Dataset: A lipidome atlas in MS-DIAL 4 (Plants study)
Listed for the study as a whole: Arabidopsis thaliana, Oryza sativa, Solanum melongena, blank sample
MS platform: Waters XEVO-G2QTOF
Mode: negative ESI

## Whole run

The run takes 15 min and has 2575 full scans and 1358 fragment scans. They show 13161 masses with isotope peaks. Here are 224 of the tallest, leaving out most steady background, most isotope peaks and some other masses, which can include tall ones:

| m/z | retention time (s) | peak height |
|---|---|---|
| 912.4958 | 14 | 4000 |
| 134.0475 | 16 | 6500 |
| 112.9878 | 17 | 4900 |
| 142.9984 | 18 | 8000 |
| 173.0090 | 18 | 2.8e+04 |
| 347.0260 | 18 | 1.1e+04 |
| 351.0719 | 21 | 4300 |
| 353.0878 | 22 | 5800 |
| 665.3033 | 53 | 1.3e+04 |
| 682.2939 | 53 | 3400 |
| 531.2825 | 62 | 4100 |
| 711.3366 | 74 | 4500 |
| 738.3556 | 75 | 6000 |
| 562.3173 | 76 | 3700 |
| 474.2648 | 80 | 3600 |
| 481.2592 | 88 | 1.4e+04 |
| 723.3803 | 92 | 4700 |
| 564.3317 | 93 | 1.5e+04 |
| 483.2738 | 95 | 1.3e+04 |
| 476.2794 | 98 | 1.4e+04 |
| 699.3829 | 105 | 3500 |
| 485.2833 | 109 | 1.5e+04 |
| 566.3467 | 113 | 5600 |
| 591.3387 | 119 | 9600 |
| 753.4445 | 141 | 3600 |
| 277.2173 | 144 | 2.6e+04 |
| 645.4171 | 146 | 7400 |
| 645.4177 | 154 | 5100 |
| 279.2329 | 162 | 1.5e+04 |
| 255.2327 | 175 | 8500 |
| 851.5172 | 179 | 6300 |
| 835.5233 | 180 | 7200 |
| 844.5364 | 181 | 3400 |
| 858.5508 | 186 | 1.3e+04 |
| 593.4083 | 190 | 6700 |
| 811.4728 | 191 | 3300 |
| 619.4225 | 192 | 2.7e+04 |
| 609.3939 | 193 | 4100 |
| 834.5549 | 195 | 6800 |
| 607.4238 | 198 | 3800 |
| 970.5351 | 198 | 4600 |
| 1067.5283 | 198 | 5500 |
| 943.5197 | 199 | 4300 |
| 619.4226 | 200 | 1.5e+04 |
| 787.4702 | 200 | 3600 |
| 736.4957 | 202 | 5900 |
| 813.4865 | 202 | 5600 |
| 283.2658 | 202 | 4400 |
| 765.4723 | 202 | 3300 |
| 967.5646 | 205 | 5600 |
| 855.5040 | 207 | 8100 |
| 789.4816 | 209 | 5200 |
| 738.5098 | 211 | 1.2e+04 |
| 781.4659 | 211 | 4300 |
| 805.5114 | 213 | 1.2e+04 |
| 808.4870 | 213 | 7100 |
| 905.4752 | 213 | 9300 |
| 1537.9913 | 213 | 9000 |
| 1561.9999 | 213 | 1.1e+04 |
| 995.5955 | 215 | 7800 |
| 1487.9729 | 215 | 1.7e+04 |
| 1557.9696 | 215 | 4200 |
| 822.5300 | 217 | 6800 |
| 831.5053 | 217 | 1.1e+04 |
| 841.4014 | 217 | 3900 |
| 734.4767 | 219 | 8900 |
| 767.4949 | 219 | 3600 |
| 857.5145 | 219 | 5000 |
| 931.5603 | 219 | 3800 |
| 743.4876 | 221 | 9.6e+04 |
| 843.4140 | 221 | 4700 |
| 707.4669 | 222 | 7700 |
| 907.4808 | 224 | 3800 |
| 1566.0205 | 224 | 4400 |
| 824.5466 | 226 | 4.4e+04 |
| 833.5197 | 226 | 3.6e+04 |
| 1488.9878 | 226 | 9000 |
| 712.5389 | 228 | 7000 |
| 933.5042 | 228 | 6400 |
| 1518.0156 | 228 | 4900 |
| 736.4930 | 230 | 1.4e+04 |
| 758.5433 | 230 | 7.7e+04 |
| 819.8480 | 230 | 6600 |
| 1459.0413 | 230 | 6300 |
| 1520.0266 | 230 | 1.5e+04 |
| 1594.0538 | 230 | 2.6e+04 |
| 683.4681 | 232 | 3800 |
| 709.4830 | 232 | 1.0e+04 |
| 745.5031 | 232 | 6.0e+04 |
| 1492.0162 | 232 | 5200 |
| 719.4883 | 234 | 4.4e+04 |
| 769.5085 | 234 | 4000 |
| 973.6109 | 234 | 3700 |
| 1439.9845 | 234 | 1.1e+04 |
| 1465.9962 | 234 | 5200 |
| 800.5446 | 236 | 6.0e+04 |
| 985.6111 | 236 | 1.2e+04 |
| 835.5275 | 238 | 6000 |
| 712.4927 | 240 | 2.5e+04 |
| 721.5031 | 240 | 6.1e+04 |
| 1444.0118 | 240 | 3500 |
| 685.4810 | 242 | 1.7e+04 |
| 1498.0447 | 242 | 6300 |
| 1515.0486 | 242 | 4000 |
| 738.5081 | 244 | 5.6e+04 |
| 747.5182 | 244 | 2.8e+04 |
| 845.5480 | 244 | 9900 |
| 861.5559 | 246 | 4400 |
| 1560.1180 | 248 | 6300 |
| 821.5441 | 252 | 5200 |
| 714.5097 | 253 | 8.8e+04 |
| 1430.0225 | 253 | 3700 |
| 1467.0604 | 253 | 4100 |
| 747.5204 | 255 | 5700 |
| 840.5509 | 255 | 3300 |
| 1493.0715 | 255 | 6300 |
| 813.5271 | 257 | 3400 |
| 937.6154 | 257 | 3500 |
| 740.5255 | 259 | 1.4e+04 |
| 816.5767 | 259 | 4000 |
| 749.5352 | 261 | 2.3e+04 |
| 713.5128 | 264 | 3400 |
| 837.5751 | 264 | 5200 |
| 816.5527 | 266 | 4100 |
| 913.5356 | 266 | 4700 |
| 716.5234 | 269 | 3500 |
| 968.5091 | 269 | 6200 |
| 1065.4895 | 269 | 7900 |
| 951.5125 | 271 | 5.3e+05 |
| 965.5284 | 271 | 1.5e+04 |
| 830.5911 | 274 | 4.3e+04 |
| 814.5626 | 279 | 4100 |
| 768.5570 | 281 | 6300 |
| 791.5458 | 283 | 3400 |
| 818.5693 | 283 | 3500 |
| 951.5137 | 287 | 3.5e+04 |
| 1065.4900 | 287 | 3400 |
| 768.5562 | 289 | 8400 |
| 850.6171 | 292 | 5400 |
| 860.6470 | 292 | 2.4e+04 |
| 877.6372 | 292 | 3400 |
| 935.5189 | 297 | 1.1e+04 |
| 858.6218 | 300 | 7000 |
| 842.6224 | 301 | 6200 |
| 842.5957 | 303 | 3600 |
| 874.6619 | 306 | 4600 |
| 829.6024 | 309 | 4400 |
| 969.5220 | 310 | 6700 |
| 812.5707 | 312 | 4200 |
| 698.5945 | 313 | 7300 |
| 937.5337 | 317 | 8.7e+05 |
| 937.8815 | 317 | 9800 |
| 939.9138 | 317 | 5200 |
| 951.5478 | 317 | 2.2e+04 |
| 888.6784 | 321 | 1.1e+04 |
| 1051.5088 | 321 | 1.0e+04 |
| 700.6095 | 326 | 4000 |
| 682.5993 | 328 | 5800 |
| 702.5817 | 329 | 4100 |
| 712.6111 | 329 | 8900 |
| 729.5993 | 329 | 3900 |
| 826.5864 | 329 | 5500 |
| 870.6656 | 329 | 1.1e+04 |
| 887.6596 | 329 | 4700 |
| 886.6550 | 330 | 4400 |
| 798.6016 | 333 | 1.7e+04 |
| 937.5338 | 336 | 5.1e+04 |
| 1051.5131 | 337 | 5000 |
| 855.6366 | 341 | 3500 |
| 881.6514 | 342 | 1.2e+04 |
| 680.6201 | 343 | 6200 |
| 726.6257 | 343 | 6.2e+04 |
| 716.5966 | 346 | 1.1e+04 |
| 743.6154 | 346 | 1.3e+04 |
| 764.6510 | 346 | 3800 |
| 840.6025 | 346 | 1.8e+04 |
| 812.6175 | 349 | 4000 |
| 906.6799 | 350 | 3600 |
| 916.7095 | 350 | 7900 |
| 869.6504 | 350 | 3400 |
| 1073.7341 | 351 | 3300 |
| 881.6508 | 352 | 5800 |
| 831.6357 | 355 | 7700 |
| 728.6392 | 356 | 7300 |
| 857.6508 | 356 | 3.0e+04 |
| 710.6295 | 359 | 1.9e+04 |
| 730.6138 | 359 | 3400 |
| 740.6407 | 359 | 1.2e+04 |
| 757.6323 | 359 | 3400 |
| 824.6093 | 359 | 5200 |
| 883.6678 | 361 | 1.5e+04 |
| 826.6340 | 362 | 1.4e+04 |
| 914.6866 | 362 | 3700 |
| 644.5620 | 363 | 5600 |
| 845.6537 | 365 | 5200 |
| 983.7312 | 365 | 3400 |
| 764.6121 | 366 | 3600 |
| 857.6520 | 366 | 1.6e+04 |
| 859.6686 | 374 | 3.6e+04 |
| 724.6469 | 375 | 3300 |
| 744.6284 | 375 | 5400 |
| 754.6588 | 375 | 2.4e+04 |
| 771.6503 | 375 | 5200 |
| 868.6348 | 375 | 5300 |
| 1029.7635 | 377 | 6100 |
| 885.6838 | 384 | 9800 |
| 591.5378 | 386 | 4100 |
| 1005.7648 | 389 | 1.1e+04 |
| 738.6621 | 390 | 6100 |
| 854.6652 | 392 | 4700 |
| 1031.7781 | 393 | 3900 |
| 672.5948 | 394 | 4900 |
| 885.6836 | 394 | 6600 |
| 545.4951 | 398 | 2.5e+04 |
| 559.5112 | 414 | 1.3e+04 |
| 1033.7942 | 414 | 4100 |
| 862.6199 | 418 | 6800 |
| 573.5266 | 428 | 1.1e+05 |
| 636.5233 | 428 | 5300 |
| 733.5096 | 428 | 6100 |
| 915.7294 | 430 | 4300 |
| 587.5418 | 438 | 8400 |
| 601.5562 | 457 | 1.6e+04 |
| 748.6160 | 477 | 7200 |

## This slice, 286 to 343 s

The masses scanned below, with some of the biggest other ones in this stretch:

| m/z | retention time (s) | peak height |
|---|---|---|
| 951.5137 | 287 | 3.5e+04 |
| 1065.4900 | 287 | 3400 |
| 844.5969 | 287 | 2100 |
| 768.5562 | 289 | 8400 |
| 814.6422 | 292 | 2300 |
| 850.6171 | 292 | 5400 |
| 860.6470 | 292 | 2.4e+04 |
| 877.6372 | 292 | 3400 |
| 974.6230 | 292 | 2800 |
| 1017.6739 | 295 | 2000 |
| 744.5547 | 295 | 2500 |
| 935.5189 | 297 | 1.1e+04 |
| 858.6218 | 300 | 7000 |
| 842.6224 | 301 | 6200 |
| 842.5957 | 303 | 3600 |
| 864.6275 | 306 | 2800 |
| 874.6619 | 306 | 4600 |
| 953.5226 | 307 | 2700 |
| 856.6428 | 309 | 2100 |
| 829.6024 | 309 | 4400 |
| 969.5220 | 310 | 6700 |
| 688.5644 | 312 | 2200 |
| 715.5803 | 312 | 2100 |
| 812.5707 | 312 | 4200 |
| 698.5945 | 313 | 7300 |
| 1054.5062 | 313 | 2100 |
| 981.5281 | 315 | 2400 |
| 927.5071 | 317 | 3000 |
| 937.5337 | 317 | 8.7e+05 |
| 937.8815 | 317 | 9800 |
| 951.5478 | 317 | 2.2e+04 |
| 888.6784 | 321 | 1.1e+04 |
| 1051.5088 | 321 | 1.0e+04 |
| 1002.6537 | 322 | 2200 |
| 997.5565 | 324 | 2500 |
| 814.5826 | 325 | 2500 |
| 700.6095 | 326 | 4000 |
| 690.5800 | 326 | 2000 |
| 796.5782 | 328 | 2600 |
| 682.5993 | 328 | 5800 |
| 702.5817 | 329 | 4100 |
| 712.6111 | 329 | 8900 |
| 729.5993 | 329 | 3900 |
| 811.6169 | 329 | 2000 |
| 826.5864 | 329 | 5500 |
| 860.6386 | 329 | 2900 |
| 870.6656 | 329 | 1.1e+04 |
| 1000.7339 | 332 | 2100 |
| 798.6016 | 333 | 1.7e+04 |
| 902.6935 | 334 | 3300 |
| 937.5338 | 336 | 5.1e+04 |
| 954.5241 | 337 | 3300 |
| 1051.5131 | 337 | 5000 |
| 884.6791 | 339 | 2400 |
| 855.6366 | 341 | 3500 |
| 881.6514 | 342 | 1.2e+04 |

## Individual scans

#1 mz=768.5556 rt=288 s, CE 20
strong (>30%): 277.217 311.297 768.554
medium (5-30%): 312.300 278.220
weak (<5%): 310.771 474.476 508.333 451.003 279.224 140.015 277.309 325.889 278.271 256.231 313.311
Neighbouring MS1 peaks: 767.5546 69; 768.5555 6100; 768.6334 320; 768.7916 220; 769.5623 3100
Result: Ion C43H79NO8P-, likely [M-H]- of C43H80NO8P; structure open. Confidence 0.97.
Peak assignments:
  277.217 = C18H29O2-
  311.297 = C20H39O2-
  768.554 = C43H79NO8P- (precursor)

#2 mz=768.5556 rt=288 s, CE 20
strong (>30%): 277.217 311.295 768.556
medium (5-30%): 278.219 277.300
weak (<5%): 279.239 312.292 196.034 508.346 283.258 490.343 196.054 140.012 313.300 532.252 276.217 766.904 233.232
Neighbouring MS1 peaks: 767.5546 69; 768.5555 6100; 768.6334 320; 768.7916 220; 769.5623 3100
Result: [M-H]- of PE 18:3_20:0, C43H80NO8P (rule-based lipid annotation).
Peak assignments:
  277.217 = C18H29O2-
  311.295 = C20H39O2-
  768.556 = C43H79NO8P- (precursor)

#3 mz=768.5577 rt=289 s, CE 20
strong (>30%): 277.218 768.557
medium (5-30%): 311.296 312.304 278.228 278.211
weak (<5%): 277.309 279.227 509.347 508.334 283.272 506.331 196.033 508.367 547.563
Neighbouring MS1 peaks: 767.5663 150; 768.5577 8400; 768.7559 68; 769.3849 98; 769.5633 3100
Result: Ion C43H79NO8P-, likely [M-H]- of C43H80NO8P; structure open. Confidence 0.97. Likely class: Glycerophospholipids.
Peak assignments:
  277.218 = C18H29O2-
  278.211 = C17H28NO2-
  311.296 = C20H39O2-
  768.557 = C43H79NO8P- (precursor)

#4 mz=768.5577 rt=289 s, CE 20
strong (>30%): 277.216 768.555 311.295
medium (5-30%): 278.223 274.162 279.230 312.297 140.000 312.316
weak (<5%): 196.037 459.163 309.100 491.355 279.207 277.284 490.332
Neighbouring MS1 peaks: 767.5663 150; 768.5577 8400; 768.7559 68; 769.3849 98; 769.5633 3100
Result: Lipid: PE 18:3_20:0 (C43H80NO8P, [M-H]-).
Peak assignments:
  274.162 = C20H20N-
  277.216 = C18H29O2-
  311.295 = C20H39O2-
  768.555 = C43H79NO8P- (precursor)

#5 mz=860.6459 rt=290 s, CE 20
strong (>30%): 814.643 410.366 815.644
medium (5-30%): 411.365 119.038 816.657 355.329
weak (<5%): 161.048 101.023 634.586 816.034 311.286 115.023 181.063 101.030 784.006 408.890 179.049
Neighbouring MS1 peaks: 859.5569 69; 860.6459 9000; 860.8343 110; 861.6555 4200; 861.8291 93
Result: Ion formula C47H90NO12-; adduct and structure open. Confidence 1.00. Likely class: Sphingolipids.
Peak assignments:
  410.366 = C25H48NO3-
  411.365 = C29H47O-
  814.643 = C46H88NO10-
  816.657 = C46H90NO10-

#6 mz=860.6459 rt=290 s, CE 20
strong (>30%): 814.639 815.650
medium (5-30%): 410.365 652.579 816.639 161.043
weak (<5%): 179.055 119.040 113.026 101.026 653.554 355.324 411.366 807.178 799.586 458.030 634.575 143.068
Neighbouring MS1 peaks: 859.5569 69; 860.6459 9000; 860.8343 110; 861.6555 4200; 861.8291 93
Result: Tentative: HexCer 40:1;O4 (C46H89NO10, [M+HCOO]-). Only the total of carbons and double bonds is known.
Peak assignments:
  410.365 = C25H48NO3-
  634.575 = C40H76NO4-
  814.639 = C46H88NO10-

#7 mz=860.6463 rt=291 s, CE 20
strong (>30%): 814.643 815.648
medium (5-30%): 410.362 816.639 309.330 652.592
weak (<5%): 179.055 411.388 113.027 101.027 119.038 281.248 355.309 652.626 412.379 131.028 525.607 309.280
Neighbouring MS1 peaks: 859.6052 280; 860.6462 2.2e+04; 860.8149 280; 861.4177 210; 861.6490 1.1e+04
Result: C46H89NO10, [M+HCOO]-: HexCer 40:1;O4 or an isomer (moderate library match). (hexosylceramide).
Peak assignments:
  410.362 = C25H48NO3-
  814.643 = C46H88NO10-

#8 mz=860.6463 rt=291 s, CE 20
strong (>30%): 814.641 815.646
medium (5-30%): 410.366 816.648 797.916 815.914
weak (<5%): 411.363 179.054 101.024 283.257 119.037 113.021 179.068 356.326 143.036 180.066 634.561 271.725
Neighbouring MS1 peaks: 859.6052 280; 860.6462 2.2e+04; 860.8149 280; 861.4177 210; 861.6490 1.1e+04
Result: HexCer 40:1;O4, C46H89NO10, [M+HCOO]- (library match). Sum composition; the individual chains are not resolved.
Peak assignments:
  101.024 = C4H5O3-
  410.366 = C25H48NO3-
  411.363 = C29H47O-
  634.561 = C36H76NO7-
  814.641 = C46H88NO10-

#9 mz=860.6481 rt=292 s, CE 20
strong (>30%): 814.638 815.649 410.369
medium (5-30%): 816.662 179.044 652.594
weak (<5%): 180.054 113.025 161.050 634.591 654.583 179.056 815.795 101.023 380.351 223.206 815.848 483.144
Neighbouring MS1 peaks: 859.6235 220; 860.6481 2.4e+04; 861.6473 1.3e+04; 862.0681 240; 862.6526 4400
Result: Ion formula C47H90NO12-; adduct and structure open. Confidence 1.00. Likely class: Sphingolipids.
Peak assignments:
  814.638 = C46H88NO10-
  816.662 = C46H90NO10-

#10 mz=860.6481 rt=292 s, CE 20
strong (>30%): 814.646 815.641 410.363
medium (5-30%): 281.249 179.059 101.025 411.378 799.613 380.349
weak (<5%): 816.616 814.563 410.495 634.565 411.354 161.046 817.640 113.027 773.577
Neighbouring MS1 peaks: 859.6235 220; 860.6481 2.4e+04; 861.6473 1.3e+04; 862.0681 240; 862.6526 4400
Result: Ion formula C47H90NO12-; adduct and structure open. Confidence 1.00. Likely class: Sphingolipids.
Peak assignments:
  101.025 = C4H5O3-
  179.059 = C9H9NO3-•
  281.249 = C18H33O2-
  410.363 = C25H48NO3-
  814.646 = C46H88NO10-

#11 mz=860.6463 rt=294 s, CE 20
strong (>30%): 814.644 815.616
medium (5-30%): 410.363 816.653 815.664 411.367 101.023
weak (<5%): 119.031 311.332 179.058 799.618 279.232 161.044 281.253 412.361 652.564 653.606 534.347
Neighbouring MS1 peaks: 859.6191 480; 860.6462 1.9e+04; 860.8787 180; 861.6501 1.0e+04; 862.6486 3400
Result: Ion formula C47H90NO12-; adduct and structure open. Confidence 0.98. Likely class: Sphingolipids.
Peak assignments:
  101.023 = C4H5O3-
  311.332 = C21H43O-
  410.363 = C25H48NO3-
  814.644 = C46H88NO10-
  815.616 = C45H85NO11-•
  816.653 = C46H90NO10-

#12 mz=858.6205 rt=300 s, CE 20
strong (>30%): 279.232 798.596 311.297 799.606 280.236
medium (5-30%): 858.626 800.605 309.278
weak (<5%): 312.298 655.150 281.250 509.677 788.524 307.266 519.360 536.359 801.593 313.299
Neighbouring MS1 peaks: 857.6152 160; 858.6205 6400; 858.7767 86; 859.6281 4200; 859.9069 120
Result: Lipid: PC 18:2_20:0 (C46H88NO8P, [M+HCOO]-).
Peak assignments:
  279.232 = C18H31O2-
  281.250 = C18H33O2-
  309.278 = C20H37O2-
  311.297 = C20H39O2-
  799.606 = C45H86NO8P-•
  858.626 = C47H89NO10P- (precursor)

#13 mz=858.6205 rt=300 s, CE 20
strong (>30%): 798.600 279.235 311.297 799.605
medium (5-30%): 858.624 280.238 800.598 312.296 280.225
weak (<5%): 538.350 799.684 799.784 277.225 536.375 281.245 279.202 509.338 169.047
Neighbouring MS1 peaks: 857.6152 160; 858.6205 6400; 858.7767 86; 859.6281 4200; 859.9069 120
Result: Fragments are those of a phosphatidylcholine. Mass fits PC 18:2_20:0, C46H88NO8P, as [M+HCOO]-. Chain lengths come from the fragments; sn-positions and double-bond positions are open.
Peak assignments:
  311.297 = C20H39O2-
  798.600 = C45H85NO8P-
  858.624 = C47H89NO10P- (precursor)

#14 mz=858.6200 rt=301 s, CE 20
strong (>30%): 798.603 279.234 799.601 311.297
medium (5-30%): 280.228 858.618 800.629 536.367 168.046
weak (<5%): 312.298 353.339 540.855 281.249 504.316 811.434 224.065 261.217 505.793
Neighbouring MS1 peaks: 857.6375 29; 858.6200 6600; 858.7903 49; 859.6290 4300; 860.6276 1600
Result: Level 3: PC 18:2_20:0 | C46H88NO8P | [M+HCOO]-.
Peak assignments:
  168.046 = C11H6NO-
  279.234 = C18H31O2-
  280.228 = C17H30NO2-
  311.297 = C20H39O2-
  798.603 = C45H85NO8P-
  858.618 = C47H89NO10P- (precursor)

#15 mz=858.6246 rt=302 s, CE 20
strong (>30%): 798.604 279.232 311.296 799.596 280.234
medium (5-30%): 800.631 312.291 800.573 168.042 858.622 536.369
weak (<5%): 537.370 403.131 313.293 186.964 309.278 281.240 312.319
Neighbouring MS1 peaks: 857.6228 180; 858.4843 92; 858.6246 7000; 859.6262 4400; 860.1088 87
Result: PC 18:2_20:0, C46H88NO8P, [M+HCOO]-; phosphatidylcholine by its class-specific fragments.
Peak assignments:
  168.042 = C4H11NO4P-
  279.232 = C18H31O2-
  311.296 = C20H39O2-
  312.291 = C19H38NO2-
  536.369 = C27H55NO7P-
  537.370 = C31H54O5P-
  798.604 = C45H85NO8P-
  858.622 = C47H89NO10P- (precursor)

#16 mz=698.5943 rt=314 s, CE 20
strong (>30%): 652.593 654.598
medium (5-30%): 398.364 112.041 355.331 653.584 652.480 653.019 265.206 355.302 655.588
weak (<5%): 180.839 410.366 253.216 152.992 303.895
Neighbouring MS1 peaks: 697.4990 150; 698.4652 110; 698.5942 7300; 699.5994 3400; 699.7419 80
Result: Ion formula C41H80NO7-; adduct and structure open. A better scan would help confirm this.

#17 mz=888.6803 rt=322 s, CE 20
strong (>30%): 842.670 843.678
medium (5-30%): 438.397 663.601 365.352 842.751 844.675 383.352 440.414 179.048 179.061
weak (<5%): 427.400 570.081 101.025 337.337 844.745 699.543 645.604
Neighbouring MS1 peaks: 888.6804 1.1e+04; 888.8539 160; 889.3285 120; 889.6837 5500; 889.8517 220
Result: Ion C49H94NO12-, likely [M+HCOO]- of C48H93NO10; structure open. Confidence 0.97.
Peak assignments:
  383.352 = C24H47O3-
  438.397 = C27H52NO3-
  842.670 = C48H92NO10-

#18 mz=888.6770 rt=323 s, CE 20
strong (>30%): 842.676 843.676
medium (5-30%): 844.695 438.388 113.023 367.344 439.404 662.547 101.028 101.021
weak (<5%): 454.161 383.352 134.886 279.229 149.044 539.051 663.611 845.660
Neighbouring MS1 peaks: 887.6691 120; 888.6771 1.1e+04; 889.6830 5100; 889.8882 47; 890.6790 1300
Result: Ion C49H94NO12-, likely [M+HCOO]- of C48H93NO10; structure open. Confidence 0.95. Likely class: Sphingolipids.
Peak assignments:
  383.352 = C24H47O3-
  438.388 = C31H50O-•
  663.611 = C46H79O2-
  842.676 = C48H92NO10-

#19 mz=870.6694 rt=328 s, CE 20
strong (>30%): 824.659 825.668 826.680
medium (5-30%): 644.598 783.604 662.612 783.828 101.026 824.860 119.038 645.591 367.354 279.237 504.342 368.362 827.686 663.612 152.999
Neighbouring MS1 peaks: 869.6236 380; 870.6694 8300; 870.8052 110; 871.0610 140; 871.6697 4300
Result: Ion formula C49H92NO11-; adduct and structure open. Confidence 0.94.
Peak assignments:
  119.038 = C7H5NO-•
  644.598 = C42H78NO3-
  662.612 = C42H80NO4-
  663.612 = C46H79O2-
  824.659 = C48H90NO9-
  825.668 = C48H91NO9-•
  826.680 = C48H92NO9-

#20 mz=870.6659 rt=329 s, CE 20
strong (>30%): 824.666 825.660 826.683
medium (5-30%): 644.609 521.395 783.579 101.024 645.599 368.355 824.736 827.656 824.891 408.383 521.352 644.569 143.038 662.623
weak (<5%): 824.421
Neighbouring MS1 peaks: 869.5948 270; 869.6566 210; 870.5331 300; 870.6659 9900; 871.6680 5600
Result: Tentative composition C49H92NO11-. Confidence 0.88. Likely class: Sphingolipids.
Peak assignments:
  101.024 = C4H5O3-
  368.355 = C23H46NO2-
  408.383 = C26H50NO2-
  644.609 = C43H80O3-•
  645.599 = C46H77O-
  662.623 = C46H80NO-
  824.666 = C48H90NO9-

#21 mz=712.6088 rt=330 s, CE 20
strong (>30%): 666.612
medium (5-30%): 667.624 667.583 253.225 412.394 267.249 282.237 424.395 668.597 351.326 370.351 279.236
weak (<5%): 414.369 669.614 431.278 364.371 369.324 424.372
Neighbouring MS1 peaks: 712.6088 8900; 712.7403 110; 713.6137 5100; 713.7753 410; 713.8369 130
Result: Ion formula C42H82NO7-; adduct and structure open. A better scan would help confirm this.

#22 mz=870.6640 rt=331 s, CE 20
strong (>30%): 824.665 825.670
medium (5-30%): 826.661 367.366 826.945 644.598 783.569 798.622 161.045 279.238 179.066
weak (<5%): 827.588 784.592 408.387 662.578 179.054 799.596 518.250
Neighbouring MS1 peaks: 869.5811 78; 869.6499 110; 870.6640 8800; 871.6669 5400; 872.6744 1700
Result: Tentative composition C49H92NO11-. Confidence 0.72.
Peak assignments:
  161.045 = C6H9O5-
  408.387 = C26H50NO2-
  644.598 = C42H78NO3-
  784.592 = C44H82NO10-
  824.665 = C48H90NO9-

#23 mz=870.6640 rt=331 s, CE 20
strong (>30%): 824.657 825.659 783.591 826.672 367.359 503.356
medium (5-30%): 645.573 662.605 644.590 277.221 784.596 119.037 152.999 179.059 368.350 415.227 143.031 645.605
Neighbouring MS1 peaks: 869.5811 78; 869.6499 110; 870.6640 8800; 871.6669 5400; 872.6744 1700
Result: Tentative composition C49H92NO11-.

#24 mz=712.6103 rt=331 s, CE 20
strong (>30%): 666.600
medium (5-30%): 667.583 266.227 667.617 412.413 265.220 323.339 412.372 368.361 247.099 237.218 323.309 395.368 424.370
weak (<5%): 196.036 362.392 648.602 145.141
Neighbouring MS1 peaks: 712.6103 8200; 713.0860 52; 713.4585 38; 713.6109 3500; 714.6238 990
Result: Ion formula C42H82NO7-; adduct and structure open. A better scan would help confirm this.

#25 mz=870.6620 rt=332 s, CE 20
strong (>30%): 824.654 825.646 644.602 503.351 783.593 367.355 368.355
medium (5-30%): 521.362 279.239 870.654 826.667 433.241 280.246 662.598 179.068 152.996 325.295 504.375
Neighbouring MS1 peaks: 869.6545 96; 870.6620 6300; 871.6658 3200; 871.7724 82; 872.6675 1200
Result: Ion formula C49H92NO11-; adduct and structure open. A better scan would help confirm this.

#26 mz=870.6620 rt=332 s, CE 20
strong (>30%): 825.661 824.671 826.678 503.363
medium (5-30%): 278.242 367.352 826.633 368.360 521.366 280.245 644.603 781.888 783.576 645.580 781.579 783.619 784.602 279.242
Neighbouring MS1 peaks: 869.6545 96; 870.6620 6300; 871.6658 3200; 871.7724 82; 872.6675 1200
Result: Ion formula C49H92NO11-; adduct and structure open. A better scan would help confirm this.

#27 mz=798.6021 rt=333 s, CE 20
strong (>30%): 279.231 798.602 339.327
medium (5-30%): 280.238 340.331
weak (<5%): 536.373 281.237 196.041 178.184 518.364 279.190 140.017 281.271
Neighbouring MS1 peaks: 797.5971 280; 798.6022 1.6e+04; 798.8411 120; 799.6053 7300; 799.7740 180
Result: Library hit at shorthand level: PE 18:2_22:0 | C45H86NO8P | [M-H]-. Belongs to phosphatidylethanolamine.
Peak assignments:
  339.327 = C22H43O2-
  536.373 = C27H55NO7P-
  798.602 = C45H85NO8P- (precursor)

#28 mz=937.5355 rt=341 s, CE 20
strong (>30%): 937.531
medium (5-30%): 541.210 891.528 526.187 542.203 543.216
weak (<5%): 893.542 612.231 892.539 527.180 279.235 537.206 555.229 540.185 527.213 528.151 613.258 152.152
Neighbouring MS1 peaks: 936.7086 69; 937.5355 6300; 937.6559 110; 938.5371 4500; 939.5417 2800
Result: Losses from the precursor: CO2 to 893.542, CH2O2 to 891.528.

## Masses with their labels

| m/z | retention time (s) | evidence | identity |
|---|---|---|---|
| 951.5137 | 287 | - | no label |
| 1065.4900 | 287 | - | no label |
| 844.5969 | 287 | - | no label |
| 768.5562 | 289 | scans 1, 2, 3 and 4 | PE 18:3_20:0, C43H80NO8P [M-H]- |
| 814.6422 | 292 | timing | probably [M-H]- of the molecule that gives 860.6470 (putatively HexCer 40:1;O4) |
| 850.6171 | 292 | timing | probably [M+Cl]- of the molecule that gives 860.6470 (putatively HexCer 40:1;O4) |
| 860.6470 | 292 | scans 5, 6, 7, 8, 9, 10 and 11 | putatively HexCer 40:1;O4, C46H89NO10 [M+HCOO]- |
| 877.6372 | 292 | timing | probably [M+NO3]- of the molecule that gives 860.6470 (putatively HexCer 40:1;O4) |
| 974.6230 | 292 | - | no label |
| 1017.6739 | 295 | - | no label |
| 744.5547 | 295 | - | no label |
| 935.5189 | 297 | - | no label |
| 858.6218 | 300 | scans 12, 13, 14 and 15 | PC 18:2_20:0, C46H88NO8P [M+HCOO]- |
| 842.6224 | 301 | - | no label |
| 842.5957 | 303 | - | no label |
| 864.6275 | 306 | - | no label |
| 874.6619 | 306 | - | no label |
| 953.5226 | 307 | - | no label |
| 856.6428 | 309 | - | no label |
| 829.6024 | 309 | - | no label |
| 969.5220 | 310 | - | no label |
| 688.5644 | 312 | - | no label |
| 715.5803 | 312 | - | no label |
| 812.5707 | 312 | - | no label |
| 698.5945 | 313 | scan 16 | probably C41H80NO7- |
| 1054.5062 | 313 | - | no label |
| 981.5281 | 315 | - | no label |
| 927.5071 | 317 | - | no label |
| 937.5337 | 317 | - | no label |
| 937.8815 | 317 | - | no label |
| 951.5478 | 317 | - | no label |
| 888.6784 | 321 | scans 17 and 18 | probably C48H93NO10 [M+HCOO]- |
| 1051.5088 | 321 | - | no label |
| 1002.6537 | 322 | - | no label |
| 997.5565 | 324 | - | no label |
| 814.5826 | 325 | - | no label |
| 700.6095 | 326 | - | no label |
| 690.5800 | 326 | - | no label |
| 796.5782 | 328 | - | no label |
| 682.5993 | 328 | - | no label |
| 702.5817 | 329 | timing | probably [M+Cl]- of the molecule that gives 712.6111 (C41H81NO5) |
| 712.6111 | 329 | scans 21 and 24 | probably C42H82NO7-, which with 702.5817 and 729.5993 fits [M+HCOO]- of C41H81NO5 |
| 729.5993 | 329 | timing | probably [M+NO3]- of the molecule that gives 712.6111 (C41H81NO5) |
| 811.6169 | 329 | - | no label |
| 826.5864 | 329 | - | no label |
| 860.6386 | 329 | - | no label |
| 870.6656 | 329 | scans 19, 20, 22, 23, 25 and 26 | C49H92NO11- |
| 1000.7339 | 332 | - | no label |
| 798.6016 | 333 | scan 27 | putatively PE 18:2_22:0, C45H86NO8P [M-H]- |
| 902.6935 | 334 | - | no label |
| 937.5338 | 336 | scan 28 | no label |
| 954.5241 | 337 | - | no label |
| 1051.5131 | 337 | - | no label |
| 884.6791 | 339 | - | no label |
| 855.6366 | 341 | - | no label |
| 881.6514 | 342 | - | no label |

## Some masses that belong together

- At 292 s, 4 masses probably come from one molecule, putatively HexCer 40:1;O4 (C46H89NO10): 860.6470 [M+HCOO]-, 814.6422 [M-H]-, 850.6171 [M+Cl]- and 877.6372 [M+NO3]-.
- At 329 s, 3 masses probably come from one molecule, C41H81NO5: 712.6111 [M+HCOO]-, 702.5817 [M+Cl]- and 729.5993 [M+NO3]-.